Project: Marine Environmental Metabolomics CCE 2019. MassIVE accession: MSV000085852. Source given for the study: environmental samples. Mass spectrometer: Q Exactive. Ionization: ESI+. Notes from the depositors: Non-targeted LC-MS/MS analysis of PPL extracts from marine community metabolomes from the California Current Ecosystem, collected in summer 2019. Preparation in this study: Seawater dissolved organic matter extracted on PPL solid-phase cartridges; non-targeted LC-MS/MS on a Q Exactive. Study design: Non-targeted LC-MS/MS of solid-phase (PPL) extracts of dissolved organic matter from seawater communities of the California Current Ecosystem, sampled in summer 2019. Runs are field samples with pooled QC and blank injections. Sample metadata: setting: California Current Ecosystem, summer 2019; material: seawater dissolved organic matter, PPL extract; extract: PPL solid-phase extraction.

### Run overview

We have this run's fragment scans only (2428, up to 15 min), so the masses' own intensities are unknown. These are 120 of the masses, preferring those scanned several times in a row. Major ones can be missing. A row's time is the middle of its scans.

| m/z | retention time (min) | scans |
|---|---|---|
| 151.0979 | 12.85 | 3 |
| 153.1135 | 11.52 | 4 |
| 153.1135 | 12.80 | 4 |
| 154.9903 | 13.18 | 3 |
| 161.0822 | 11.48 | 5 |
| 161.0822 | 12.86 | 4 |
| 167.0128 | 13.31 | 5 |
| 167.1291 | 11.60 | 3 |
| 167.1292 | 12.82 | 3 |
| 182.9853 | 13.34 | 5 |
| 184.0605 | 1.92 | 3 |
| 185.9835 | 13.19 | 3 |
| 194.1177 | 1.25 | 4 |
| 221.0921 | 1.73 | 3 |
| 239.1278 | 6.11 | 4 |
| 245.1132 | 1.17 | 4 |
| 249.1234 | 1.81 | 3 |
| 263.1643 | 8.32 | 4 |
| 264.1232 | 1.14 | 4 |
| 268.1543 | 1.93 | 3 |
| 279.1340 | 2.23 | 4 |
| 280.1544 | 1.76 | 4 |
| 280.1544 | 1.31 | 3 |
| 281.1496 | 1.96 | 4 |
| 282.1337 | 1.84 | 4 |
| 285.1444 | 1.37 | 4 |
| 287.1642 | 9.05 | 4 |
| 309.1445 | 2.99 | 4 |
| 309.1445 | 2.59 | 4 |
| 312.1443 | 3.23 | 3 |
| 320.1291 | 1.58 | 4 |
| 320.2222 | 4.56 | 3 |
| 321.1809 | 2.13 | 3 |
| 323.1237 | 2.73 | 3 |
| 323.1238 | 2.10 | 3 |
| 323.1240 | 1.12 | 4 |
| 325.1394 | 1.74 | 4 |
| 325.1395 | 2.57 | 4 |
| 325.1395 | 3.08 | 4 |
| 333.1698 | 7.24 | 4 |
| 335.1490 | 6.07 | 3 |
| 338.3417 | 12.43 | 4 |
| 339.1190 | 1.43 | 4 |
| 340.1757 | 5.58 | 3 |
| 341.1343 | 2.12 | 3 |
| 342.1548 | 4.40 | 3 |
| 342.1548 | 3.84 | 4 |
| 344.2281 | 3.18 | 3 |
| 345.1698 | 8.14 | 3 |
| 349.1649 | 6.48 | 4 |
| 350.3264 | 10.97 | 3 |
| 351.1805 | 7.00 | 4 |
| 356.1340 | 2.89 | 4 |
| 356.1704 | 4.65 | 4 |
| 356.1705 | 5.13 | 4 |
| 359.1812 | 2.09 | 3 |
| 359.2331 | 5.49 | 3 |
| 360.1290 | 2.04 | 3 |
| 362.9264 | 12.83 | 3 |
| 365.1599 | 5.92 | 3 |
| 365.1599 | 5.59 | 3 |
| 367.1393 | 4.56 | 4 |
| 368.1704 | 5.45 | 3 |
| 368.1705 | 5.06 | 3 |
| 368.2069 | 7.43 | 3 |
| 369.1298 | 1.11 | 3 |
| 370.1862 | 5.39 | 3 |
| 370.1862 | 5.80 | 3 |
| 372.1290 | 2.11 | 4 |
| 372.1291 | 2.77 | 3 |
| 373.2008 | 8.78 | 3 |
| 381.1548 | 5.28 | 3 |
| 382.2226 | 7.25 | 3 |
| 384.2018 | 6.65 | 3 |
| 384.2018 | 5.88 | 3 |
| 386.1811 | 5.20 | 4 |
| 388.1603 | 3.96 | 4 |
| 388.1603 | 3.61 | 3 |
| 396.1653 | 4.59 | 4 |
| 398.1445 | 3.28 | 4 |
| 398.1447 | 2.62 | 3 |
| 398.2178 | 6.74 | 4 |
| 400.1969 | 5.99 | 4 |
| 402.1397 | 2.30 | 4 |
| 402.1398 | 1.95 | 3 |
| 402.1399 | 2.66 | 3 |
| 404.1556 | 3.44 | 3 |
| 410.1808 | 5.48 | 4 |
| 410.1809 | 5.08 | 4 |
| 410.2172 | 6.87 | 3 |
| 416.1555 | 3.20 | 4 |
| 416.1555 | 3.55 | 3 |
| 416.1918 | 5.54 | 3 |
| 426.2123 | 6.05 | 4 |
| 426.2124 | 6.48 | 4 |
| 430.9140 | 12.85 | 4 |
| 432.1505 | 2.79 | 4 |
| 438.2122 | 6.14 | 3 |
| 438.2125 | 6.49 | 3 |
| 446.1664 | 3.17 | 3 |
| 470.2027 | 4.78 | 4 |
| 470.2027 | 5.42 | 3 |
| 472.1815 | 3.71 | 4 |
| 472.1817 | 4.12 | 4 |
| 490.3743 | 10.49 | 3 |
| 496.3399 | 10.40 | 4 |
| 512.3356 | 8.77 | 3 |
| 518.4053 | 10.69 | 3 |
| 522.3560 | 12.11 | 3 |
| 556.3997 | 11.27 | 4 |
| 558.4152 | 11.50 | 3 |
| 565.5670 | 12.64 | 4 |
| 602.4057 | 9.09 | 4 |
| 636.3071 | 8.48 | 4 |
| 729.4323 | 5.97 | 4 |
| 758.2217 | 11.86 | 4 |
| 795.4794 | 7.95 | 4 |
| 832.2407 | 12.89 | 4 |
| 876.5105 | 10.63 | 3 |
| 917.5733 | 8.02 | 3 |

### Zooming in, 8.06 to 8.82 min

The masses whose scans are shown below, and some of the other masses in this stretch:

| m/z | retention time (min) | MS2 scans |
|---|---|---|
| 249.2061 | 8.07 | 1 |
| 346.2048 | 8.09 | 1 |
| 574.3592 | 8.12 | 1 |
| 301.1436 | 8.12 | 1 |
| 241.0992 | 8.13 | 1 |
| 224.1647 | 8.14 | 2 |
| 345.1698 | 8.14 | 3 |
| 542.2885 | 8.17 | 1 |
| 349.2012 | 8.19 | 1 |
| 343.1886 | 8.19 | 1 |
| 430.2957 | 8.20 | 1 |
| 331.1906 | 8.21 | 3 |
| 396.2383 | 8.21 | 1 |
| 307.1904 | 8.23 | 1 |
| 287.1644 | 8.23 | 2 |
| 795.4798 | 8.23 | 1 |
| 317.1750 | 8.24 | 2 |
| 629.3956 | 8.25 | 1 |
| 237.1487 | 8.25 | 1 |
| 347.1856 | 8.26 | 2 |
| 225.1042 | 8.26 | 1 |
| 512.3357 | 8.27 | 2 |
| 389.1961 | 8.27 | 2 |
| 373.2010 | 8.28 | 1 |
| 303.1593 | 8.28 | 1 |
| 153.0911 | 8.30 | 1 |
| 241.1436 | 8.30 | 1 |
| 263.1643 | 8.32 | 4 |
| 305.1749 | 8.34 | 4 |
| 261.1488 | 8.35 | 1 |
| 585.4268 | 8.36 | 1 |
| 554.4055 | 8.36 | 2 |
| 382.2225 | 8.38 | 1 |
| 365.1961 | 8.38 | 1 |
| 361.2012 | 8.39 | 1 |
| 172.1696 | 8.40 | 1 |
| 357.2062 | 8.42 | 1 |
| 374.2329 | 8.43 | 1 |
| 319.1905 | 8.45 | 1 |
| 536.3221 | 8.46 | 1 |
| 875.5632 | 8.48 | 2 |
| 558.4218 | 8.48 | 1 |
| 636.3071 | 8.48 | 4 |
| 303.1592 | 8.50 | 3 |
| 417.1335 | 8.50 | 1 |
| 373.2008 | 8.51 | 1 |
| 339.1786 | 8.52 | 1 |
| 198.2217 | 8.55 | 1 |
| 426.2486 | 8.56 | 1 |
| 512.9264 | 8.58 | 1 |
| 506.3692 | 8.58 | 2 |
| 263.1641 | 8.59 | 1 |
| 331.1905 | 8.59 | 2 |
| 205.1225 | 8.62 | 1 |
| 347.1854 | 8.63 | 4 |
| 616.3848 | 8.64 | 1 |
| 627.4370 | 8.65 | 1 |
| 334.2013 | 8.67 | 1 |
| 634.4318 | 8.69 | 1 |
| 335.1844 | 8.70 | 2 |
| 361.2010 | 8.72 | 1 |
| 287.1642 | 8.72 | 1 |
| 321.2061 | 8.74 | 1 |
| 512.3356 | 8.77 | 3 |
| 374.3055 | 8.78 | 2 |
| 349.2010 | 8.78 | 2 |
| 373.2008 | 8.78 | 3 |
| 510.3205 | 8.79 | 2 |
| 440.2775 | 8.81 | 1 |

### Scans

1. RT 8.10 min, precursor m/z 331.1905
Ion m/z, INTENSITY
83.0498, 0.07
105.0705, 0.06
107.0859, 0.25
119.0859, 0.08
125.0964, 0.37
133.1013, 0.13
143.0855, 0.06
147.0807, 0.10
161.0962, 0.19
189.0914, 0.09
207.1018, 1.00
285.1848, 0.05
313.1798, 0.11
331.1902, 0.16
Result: Ion formula C20H27O4+; adduct and structure open.
Peak formulas, by exact mass:
83.0498 C5H7O+
105.0705 C8H9+
107.0859 C8H11+
119.0859 C9H11+
125.0964 C8H13O+
143.0855 C11H11+
147.0807 C10H11O+
161.0962 C11H13O+
189.0914 C12H13O2+
207.1018 C12H15O3+
331.1902 precursor

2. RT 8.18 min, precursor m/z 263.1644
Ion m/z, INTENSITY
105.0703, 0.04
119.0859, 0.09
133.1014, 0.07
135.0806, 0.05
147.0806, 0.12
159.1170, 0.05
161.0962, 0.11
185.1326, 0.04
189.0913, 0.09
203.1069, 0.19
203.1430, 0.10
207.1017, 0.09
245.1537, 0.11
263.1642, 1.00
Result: Ion formula C16H23O3+; adduct and structure open.
Peak formulas, by exact mass:
105.0703 C8H9+
119.0859 C9H11+
135.0806 C9H11O+
147.0806 C10H11O+
159.1170 C12H15+
161.0962 C11H13O+
185.1326 C14H17+ loss of C2H6O3
189.0913 C12H13O2+ loss of C4H10O
203.1069 C13H15O2+ loss of C3H8O
203.1430 C14H19O+ loss of C2H4O2
207.1017 C12H15O3+ loss of C4H8
245.1537 C16H21O2+ loss of H2O
263.1642 precursor

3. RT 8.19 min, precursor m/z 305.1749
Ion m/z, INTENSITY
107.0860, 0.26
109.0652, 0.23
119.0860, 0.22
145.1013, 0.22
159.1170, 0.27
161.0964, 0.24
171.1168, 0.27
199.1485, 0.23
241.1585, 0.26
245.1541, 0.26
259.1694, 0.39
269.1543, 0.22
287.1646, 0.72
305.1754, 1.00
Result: Ion formula C18H25O4+; adduct and structure open.
Peak formulas, by exact mass:
107.0860 C8H11+
109.0652 C7H9O+
119.0860 C9H11+
159.1170 C12H15+
161.0964 C11H13O+
171.1168 C13H15+
199.1485 C15H19+
245.1541 C16H21O2+ loss of C2H4O2
259.1694 C17H23O2+ loss of CH2O2
269.1543 C18H21O2+ loss of 2 H2O
287.1646 C18H23O3+ loss of H2O
305.1754 precursor

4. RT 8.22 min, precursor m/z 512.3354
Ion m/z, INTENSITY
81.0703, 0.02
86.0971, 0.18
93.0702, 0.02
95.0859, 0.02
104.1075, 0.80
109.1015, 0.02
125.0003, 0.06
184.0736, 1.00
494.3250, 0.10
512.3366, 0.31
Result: Tentatively the lipid LPC 16:0;O (C24H50NO8P, [M+H]+).
Peak formulas, by exact mass:
86.0971 C5H12N+
104.1075 C5H14NO+
125.0003 C2H6O4P+
184.0736 C5H15NO4P+
494.3250 C24H49NO7P+ loss of H2O
512.3366 precursor

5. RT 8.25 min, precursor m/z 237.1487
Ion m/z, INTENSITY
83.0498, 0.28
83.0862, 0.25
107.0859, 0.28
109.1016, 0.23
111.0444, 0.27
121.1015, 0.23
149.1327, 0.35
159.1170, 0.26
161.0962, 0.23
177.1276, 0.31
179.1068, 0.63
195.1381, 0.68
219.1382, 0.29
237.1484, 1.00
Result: C14H21O3+; most likely C14H20O3 as [M+H]+. No structure assigned.
Peak formulas, by exact mass:
83.0498 C5H7O+
83.0862 C6H11+
107.0859 C8H11+
109.1016 C8H13+
111.0444 C6H7O2+
121.1015 C9H13+
149.1327 C11H17+ loss of C3H4O3
159.1170 C12H15+ loss of C2H6O3
161.0962 C11H13O+ loss of C3H8O2
177.1276 C12H17O+ loss of C2H4O2
179.1068 C11H15O2+ loss of C3H6O
195.1381 C12H19O2+ loss of C2H2O
219.1382 C14H19O2+ loss of H2O
237.1484 precursor

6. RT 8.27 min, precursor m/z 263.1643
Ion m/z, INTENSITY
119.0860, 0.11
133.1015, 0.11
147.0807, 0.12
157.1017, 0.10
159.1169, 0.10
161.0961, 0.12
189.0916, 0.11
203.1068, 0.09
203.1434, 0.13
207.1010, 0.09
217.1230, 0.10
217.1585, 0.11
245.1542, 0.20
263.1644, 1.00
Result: Ion formula C16H23O3+; adduct and structure open.
Peak formulas, by exact mass:
119.0860 C9H11+
147.0807 C10H11O+
157.1017 C12H13+
159.1169 C12H15+
161.0961 C11H13O+
189.0916 C12H13O2+ loss of C4H10O
203.1068 C13H15O2+ loss of C3H8O
203.1434 C14H19O+ loss of C2H4O2
217.1230 C14H17O2+ loss of C2H6O
245.1542 C16H21O2+ loss of H2O
263.1644 precursor

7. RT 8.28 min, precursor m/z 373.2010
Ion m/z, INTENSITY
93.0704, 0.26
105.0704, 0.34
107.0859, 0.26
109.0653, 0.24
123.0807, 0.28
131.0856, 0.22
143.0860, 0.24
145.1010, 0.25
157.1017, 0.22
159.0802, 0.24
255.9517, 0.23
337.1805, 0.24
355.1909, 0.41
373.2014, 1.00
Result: Ion formula C22H29O5+; adduct and structure open.
Peak formulas, by exact mass:
93.0704 C7H9+
105.0704 C8H9+
107.0859 C8H11+
109.0653 C7H9O+
123.0807 C8H11O+
131.0856 C10H11+
143.0860 C11H11+
157.1017 C12H13+
159.0802 C11H11O+
337.1805 C22H25O3+ loss of 2 H2O
355.1909 C22H27O4+ loss of H2O
373.2014 precursor

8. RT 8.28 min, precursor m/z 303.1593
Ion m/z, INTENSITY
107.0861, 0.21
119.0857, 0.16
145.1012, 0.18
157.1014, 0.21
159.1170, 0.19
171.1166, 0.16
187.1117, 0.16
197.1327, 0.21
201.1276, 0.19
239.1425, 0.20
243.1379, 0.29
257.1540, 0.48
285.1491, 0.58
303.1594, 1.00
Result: Ion formula C18H23O4+; adduct and structure open.
Peak formulas, by exact mass:
107.0861 C8H11+
119.0857 C9H11+
157.1014 C12H13+
159.1170 C12H15+
171.1166 C13H15+
187.1117 C13H15O+
197.1327 C15H17+
201.1276 C14H17O+
257.1540 C17H21O2+ loss of CH2O2
285.1491 C18H21O3+ loss of H2O
303.1594 precursor

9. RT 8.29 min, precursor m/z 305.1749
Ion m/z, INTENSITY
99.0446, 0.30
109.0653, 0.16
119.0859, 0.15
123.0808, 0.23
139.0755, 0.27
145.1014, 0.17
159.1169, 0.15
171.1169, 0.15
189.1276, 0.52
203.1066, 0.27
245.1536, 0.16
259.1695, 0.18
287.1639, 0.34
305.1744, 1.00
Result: Ion formula C18H25O4+; adduct and structure open.
Peak formulas, by exact mass:
99.0446 C5H7O2+
109.0653 C7H9O+
119.0859 C9H11+
123.0808 C8H11O+
139.0755 C8H11O2+
159.1169 C12H15+
171.1169 C13H15+
189.1276 C13H17O+
203.1066 C13H15O2+
259.1695 C17H23O2+ loss of CH2O2
305.1744 precursor

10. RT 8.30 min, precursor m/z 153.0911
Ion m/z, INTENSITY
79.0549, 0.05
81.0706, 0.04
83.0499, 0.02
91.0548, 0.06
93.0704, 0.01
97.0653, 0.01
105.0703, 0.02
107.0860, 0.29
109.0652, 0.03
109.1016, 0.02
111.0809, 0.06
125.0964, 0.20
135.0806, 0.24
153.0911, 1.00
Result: Ion formula C9H13O2+; adduct and structure open.
Peak formulas, by exact mass:
79.0549 C6H7+ loss of C3H6O2
81.0706 C6H9+ loss of C3H4O2
83.0499 C5H7O+ loss of C4H6O
91.0548 C7H7+ loss of C2H6O2
93.0704 C7H9+ loss of C2H4O2
97.0653 C6H9O+ loss of C3H4O
105.0703 C8H9+ loss of CH4O2
107.0860 C8H11+ loss of CH2O2
109.0652 C7H9O+ loss of C2H4O
109.1016 C8H13+ loss of CO2
111.0809 C7H11O+ loss of C2H2O
125.0964 C8H13O+ loss of CO
135.0806 C9H11O+ loss of H2O
153.0911 precursor

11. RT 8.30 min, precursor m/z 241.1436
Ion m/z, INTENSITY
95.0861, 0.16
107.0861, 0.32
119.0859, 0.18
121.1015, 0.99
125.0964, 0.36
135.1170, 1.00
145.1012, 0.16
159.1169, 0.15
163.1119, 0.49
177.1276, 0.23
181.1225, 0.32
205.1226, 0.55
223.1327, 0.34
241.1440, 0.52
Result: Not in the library, but it fragments like 3-Butylidene-6,7-dihydroxy-4,5,6,7-tetrahydro-2-benzofuran-1(3H)-one (CCC=Cc1oc(O)c2c1CCC(O)C2O) offset by +16.0313 = +CH4. 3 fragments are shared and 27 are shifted. Ion C13H21O4+, neutral C13H20O4. The formula is firmer than the structure.
Peak formulas, by exact mass:
95.0861 C7H11+
107.0861 C8H11+
119.0859 C9H11+
121.1015 C9H13+
125.0964 C8H13O+
135.1170 C10H15+
159.1169 C12H15+
163.1119 C11H15O+ loss of C2H6O3
177.1276 C12H17O+ loss of CH2O2 + H2O
181.1225 C11H17O2+ loss of C2H4O2
205.1226 C13H17O2+ loss of 2 H2O
241.1440 precursor

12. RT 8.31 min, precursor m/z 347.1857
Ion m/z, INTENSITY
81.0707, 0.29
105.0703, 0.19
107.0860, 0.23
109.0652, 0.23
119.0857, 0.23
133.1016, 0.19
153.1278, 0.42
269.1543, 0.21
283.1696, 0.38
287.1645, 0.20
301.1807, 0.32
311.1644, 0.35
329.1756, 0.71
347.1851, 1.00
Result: The ion is best explained as C20H27O5+.
Peak formulas, by exact mass:
81.0707 C6H9+
105.0703 C8H9+
107.0860 C8H11+
109.0652 C7H9O+
119.0857 C9H11+
153.1278 C10H17O+
269.1543 C18H21O2+ loss of C2H6O3
283.1696 C19H23O2+ loss of CH2O2 + H2O
287.1645 C18H23O3+ loss of C2H4O2
301.1807 C19H25O3+ loss of CH2O2
329.1756 C20H25O4+ loss of H2O
347.1851 precursor

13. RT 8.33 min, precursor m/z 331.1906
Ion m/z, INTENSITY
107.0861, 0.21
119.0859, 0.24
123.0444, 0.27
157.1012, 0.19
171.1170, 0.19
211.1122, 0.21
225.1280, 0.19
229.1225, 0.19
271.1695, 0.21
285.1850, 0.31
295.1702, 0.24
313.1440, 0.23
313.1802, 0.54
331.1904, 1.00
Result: Ion formula C20H27O4+; adduct and structure open.
Peak formulas, by exact mass:
107.0861 C8H11+
119.0859 C9H11+
123.0444 C7H7O2+
157.1012 C12H13+
171.1170 C13H15+
211.1122 C15H15O+
225.1280 C16H17O+
229.1225 C15H17O2+
271.1695 C18H23O2+ loss of C2H4O2
295.1702 C20H23O2+ loss of 2 H2O
313.1802 C20H25O3+ loss of H2O
331.1904 precursor

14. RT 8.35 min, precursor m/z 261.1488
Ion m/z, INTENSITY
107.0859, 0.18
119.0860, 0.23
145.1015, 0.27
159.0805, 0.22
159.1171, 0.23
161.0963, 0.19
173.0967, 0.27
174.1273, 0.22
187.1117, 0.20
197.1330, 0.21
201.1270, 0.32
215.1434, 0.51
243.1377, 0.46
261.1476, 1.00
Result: Neutral losses: CH2O2 to 215.1434, CH2O2 + H2O to 197.1330. By mass alone: 161.0963 C11H13O+, 159.1171 C12H15+, 119.0860 C9H11+, 107.0859 C8H11+.

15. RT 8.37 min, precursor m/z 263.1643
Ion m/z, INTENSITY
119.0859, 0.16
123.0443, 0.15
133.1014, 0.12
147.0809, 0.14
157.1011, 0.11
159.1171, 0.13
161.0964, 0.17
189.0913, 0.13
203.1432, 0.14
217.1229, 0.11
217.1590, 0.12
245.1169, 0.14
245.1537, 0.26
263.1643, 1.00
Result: Ion formula C16H23O3+; adduct and structure open.
Peak formulas, by exact mass:
119.0859 C9H11+
123.0443 C7H7O2+
147.0809 C10H11O+
157.1011 C12H13+
159.1171 C12H15+
161.0964 C11H13O+
189.0913 C12H13O2+ loss of C4H10O
203.1432 C14H19O+ loss of C2H4O2
217.1229 C14H17O2+ loss of C2H6O
217.1590 C15H21O+ loss of CH2O2
245.1537 C16H21O2+ loss of H2O
263.1643 precursor

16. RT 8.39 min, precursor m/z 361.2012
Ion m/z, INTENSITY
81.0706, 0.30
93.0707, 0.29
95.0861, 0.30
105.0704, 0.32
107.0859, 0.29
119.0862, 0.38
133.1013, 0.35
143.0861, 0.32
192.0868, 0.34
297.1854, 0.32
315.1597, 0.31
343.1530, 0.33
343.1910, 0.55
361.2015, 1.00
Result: Ion formula C21H29O5+; adduct and structure open.
Peak formulas, by exact mass:
81.0706 C6H9+
93.0707 C7H9+
95.0861 C7H11+
105.0704 C8H9+
107.0859 C8H11+
119.0862 C9H11+
143.0861 C11H11+
297.1854 C20H25O2+ loss of CH2O2 + H2O
315.1597 C19H23O4+ loss of C2H6O
343.1910 C21H27O4+ loss of H2O
361.2015 precursor

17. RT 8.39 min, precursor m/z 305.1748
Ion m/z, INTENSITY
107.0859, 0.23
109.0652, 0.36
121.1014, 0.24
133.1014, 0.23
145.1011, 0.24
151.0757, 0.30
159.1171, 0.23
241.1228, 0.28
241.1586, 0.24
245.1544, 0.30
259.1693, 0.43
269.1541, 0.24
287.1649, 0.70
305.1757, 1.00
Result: Ion formula C18H25O4+; adduct and structure open.
Peak formulas, by exact mass:
107.0859 C8H11+
109.0652 C7H9O+
121.1014 C9H13+
151.0757 C9H11O2+
159.1171 C12H15+
241.1228 C16H17O2+
245.1544 C16H21O2+ loss of C2H4O2
269.1541 C18H21O2+ loss of 2 H2O
287.1649 C18H23O3+ loss of H2O
305.1757 precursor

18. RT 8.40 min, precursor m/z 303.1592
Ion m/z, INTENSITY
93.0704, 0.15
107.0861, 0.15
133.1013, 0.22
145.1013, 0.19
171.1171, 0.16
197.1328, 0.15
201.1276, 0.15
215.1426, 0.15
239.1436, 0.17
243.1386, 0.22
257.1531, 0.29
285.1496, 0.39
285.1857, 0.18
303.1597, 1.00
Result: Ion formula C18H23O4+; adduct and structure open.
Peak formulas, by exact mass:
93.0704 C7H9+
107.0861 C8H11+
171.1171 C13H15+
197.1328 C15H17+
201.1276 C14H17O+
239.1436 C17H19O+ loss of CH2O2 + H2O
243.1386 C16H19O2+ loss of C2H4O2
285.1496 C18H21O3+ loss of H2O
303.1597 precursor

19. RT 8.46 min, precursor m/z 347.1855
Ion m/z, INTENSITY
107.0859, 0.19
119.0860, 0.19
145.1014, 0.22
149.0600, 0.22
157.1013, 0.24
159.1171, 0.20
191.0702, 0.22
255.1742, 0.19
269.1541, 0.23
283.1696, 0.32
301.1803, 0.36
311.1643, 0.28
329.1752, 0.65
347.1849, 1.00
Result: Ion formula C20H27O5+; adduct and structure open.
Peak formulas, by exact mass:
107.0859 C8H11+
119.0860 C9H11+
149.0600 C9H9O2+
157.1013 C12H13+
159.1171 C12H15+
191.0702 C11H11O3+
269.1541 C18H21O2+ loss of C2H6O3
283.1696 C19H23O2+ loss of CH2O2 + H2O
301.1803 C19H25O3+ loss of CH2O2
329.1752 C20H25O4+ loss of H2O
347.1849 precursor

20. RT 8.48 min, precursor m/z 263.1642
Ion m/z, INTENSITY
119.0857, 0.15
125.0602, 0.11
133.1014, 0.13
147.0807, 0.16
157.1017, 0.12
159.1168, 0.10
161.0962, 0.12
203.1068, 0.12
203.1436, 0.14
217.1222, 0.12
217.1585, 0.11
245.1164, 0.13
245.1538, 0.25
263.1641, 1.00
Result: Ion formula C16H23O3+; adduct and structure open.
Peak formulas, by exact mass:
119.0857 C9H11+
125.0602 C7H9O2+
147.0807 C10H11O+
157.1017 C12H13+
159.1168 C12H15+
161.0962 C11H13O+
203.1068 C13H15O2+ loss of C3H8O
203.1436 C14H19O+ loss of C2H4O2
217.1222 C14H17O2+ loss of C2H6O
245.1538 C16H21O2+ loss of H2O
263.1641 precursor

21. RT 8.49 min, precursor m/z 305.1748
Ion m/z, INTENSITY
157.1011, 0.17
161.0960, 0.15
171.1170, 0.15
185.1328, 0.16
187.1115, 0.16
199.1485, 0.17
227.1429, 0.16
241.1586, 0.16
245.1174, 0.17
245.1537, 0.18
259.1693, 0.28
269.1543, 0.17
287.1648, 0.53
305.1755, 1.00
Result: Ion formula C18H25O4+; adduct and structure open.
Peak formulas, by exact mass:
157.1011 C12H13+
161.0960 C11H13O+
171.1170 C13H15+
185.1328 C14H17+
199.1485 C15H19+
245.1174 C15H17O3+ loss of C3H8O
245.1537 C16H21O2+ loss of C2H4O2
269.1543 C18H21O2+ loss of 2 H2O
287.1648 C18H23O3+ loss of H2O
305.1755 precursor

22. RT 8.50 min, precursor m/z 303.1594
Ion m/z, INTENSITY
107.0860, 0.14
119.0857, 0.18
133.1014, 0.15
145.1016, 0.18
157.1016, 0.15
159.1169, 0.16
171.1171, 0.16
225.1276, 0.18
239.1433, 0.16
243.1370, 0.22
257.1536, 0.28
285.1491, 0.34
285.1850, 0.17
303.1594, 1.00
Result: Ion formula C18H23O4+; adduct and structure open.
Peak formulas, by exact mass:
107.0860 C8H11+
119.0857 C9H11+
157.1016 C12H13+
159.1169 C12H15+
171.1171 C13H15+
225.1276 C16H17O+ loss of C2H6O3
239.1433 C17H19O+ loss of CH2O2 + H2O
285.1491 C18H21O3+ loss of H2O
303.1594 precursor

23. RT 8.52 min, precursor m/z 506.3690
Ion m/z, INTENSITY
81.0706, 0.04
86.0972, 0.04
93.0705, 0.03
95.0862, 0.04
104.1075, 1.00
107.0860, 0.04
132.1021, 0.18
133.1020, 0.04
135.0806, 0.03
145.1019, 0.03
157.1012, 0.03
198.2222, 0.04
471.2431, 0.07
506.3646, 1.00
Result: Formula candidates: C26H52NO8+ 0.79. By mass alone: 132.1021 C6H14NO2+, 104.1075 C5H14NO+. Commonly read as 104.1075 (choline), though other structures fit.

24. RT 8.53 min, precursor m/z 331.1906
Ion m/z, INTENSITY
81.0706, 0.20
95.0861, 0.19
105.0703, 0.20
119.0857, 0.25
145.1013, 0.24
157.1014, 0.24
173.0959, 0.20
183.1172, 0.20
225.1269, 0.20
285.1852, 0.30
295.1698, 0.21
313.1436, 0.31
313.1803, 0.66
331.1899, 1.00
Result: Ion formula C20H27O4+; adduct and structure open.
Peak formulas, by exact mass:
81.0706 C6H9+
95.0861 C7H11+
105.0703 C8H9+
119.0857 C9H11+
157.1014 C12H13+
173.0959 C12H13O+
183.1172 C14H15+
285.1852 C19H25O2+ loss of CH2O2
295.1698 C20H23O2+ loss of 2 H2O
313.1803 C20H25O3+ loss of H2O
331.1899 precursor

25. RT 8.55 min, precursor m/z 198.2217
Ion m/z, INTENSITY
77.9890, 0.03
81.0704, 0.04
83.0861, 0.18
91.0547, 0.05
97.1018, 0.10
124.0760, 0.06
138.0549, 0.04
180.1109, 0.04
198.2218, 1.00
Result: Ion formula C13H28N+; adduct and structure open.
Peak formulas, by exact mass:
81.0704 C6H9+
83.0861 C6H11+
97.1018 C7H13+
198.2218 precursor

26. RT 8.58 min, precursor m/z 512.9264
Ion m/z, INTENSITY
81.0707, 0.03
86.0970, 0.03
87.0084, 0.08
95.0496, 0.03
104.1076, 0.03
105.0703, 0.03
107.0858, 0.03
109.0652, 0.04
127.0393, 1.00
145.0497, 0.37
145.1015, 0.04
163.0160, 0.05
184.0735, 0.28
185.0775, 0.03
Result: By mass alone: 127.0393 C6H7O3+, 87.0084 C3H3O3+.

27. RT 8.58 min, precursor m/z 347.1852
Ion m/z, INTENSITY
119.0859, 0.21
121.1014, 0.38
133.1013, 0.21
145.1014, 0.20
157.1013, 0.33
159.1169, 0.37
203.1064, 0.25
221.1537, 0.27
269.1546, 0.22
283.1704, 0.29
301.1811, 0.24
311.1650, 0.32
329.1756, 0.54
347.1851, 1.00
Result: Ion formula C20H27O5+; adduct and structure open.
Peak formulas, by exact mass:
119.0859 C9H11+
121.1014 C9H13+
157.1013 C12H13+
159.1169 C12H15+
221.1537 C14H21O2+
269.1546 C18H21O2+ loss of C2H6O3
283.1704 C19H23O2+ loss of CH2O2 + H2O
301.1811 C19H25O3+ loss of CH2O2
311.1650 C20H23O3+ loss of 2 H2O
329.1756 C20H25O4+ loss of H2O
347.1851 precursor

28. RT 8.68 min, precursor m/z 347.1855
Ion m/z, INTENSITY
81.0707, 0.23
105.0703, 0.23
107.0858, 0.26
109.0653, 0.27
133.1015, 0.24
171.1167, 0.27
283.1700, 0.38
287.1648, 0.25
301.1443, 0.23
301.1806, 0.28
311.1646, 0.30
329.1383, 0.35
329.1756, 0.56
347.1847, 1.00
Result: Ion formula C20H27O5+; adduct and structure open.
Peak formulas, by exact mass:
81.0707 C6H9+
105.0703 C8H9+
107.0858 C8H11+
109.0653 C7H9O+
171.1167 C13H15+
283.1700 C19H23O2+ loss of CH2O2 + H2O
287.1648 C18H23O3+ loss of C2H4O2
301.1443 C18H21O4+ loss of C2H6O
301.1806 C19H25O3+ loss of CH2O2
311.1646 C20H23O3+ loss of 2 H2O
329.1756 C20H25O4+ loss of H2O
347.1847 precursor

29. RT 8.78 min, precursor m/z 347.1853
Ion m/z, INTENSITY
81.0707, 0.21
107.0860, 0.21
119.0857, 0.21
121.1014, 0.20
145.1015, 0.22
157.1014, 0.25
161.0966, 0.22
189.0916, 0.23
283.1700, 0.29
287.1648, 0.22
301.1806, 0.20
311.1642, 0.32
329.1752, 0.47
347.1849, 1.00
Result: Ion formula C20H27O5+; adduct and structure open.
Peak formulas, by exact mass:
81.0707 C6H9+
107.0860 C8H11+
119.0857 C9H11+
121.1014 C9H13+
157.1014 C12H13+
161.0966 C11H13O+
189.0916 C12H13O2+
283.1700 C19H23O2+ loss of CH2O2 + H2O
287.1648 C18H23O3+ loss of C2H4O2
301.1806 C19H25O3+ loss of CH2O2
329.1752 C20H25O4+ loss of H2O
347.1849 precursor

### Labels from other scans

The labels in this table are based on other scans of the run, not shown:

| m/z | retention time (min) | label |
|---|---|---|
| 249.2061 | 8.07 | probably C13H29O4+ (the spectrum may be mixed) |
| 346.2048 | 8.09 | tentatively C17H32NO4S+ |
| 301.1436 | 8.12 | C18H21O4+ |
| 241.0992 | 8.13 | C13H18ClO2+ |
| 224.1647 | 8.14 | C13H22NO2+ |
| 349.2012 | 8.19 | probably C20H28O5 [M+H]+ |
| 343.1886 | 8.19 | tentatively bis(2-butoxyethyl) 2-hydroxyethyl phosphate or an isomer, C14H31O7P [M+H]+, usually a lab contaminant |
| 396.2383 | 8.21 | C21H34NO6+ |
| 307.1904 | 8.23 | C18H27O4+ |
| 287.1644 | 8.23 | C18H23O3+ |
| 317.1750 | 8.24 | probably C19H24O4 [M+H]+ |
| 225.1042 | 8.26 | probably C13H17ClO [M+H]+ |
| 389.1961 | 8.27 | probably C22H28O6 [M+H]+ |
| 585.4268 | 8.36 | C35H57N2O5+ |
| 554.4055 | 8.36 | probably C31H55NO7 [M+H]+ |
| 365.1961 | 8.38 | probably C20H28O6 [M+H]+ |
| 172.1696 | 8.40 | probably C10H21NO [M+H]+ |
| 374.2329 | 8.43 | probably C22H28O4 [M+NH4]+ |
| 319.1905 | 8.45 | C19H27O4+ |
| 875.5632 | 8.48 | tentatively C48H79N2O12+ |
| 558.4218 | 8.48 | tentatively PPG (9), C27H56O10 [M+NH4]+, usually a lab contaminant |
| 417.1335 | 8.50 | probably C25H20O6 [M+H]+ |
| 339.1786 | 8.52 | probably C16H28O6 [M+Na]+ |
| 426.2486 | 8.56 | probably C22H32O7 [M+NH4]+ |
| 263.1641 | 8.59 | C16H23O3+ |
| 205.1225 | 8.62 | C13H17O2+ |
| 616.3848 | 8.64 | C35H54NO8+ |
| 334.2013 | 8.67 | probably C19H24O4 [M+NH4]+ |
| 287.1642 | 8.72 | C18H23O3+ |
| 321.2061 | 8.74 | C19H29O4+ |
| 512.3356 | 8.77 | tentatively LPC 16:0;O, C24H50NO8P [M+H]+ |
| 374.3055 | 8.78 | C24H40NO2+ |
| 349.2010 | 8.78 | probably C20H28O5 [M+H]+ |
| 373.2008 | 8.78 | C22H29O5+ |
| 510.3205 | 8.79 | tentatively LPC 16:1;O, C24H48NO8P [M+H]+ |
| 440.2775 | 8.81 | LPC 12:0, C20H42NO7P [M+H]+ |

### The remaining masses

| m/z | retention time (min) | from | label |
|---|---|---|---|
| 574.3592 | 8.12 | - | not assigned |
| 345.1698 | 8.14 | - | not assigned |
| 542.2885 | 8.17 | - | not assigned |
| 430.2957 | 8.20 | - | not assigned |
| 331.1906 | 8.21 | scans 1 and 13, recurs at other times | C20H27O4+ (perhaps background, or a peak's tail) |
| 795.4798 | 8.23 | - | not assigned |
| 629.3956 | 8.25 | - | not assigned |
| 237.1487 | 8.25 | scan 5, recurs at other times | probably C14H20O3 [M+H]+ (perhaps background, or a peak's tail) |
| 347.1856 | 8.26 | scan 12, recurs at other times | C20H27O5+ (perhaps background, or a peak's tail) |
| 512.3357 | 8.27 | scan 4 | tentatively LPC 16:0;O, C24H50NO8P [M+H]+ |
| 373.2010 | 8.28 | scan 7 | C22H29O5+ |
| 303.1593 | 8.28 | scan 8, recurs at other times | C18H23O4+ (perhaps background, or a peak's tail) |
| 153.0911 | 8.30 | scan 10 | C9H13O2+ |
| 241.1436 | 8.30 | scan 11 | C13H21O4+ |
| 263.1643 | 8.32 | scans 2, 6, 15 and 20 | C16H23O3+ |
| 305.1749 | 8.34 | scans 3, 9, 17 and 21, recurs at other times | C18H25O4+ (perhaps background, or a peak's tail) |
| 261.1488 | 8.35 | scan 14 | not assigned |
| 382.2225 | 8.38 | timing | probably [M+NH4]+ of the molecule that gives 365.1961 (C20H28O6) |
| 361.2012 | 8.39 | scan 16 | C21H29O5+ |
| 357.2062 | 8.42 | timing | probably [M+H]+ of the molecule that gives 374.2329 (C22H28O4) |
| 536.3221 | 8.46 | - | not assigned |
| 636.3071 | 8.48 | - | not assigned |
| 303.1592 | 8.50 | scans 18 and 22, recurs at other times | C18H23O4+ (perhaps background, or a peak's tail) |
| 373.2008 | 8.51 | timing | probably [M+H-2H2O]+ of the molecule that gives 426.2486 (C22H32O7) |
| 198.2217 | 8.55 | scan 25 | C13H28N+ |
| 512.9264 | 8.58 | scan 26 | not assigned |
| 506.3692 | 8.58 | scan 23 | not assigned |
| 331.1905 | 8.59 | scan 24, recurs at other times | C20H27O4+ (perhaps background, or a peak's tail) |
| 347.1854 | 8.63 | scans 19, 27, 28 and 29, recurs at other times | C20H27O5+ (perhaps background, or a peak's tail) |
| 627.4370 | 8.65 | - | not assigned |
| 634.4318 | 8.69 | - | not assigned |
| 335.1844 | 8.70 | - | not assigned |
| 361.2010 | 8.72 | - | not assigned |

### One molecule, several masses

- At 8.38 min, 2 masses probably come from one molecule, C20H28O6: 365.1961 [M+H]+ and 382.2225 [M+NH4]+.
- At 8.43 min, 2 masses probably come from one molecule, C22H28O4: 374.2329 [M+NH4]+ and 357.2062 [M+H]+.
- At 8.56 min, 2 masses probably come from one molecule, C22H32O7: 426.2486 [M+NH4]+ and 373.2008 [M+H-2H2O]+.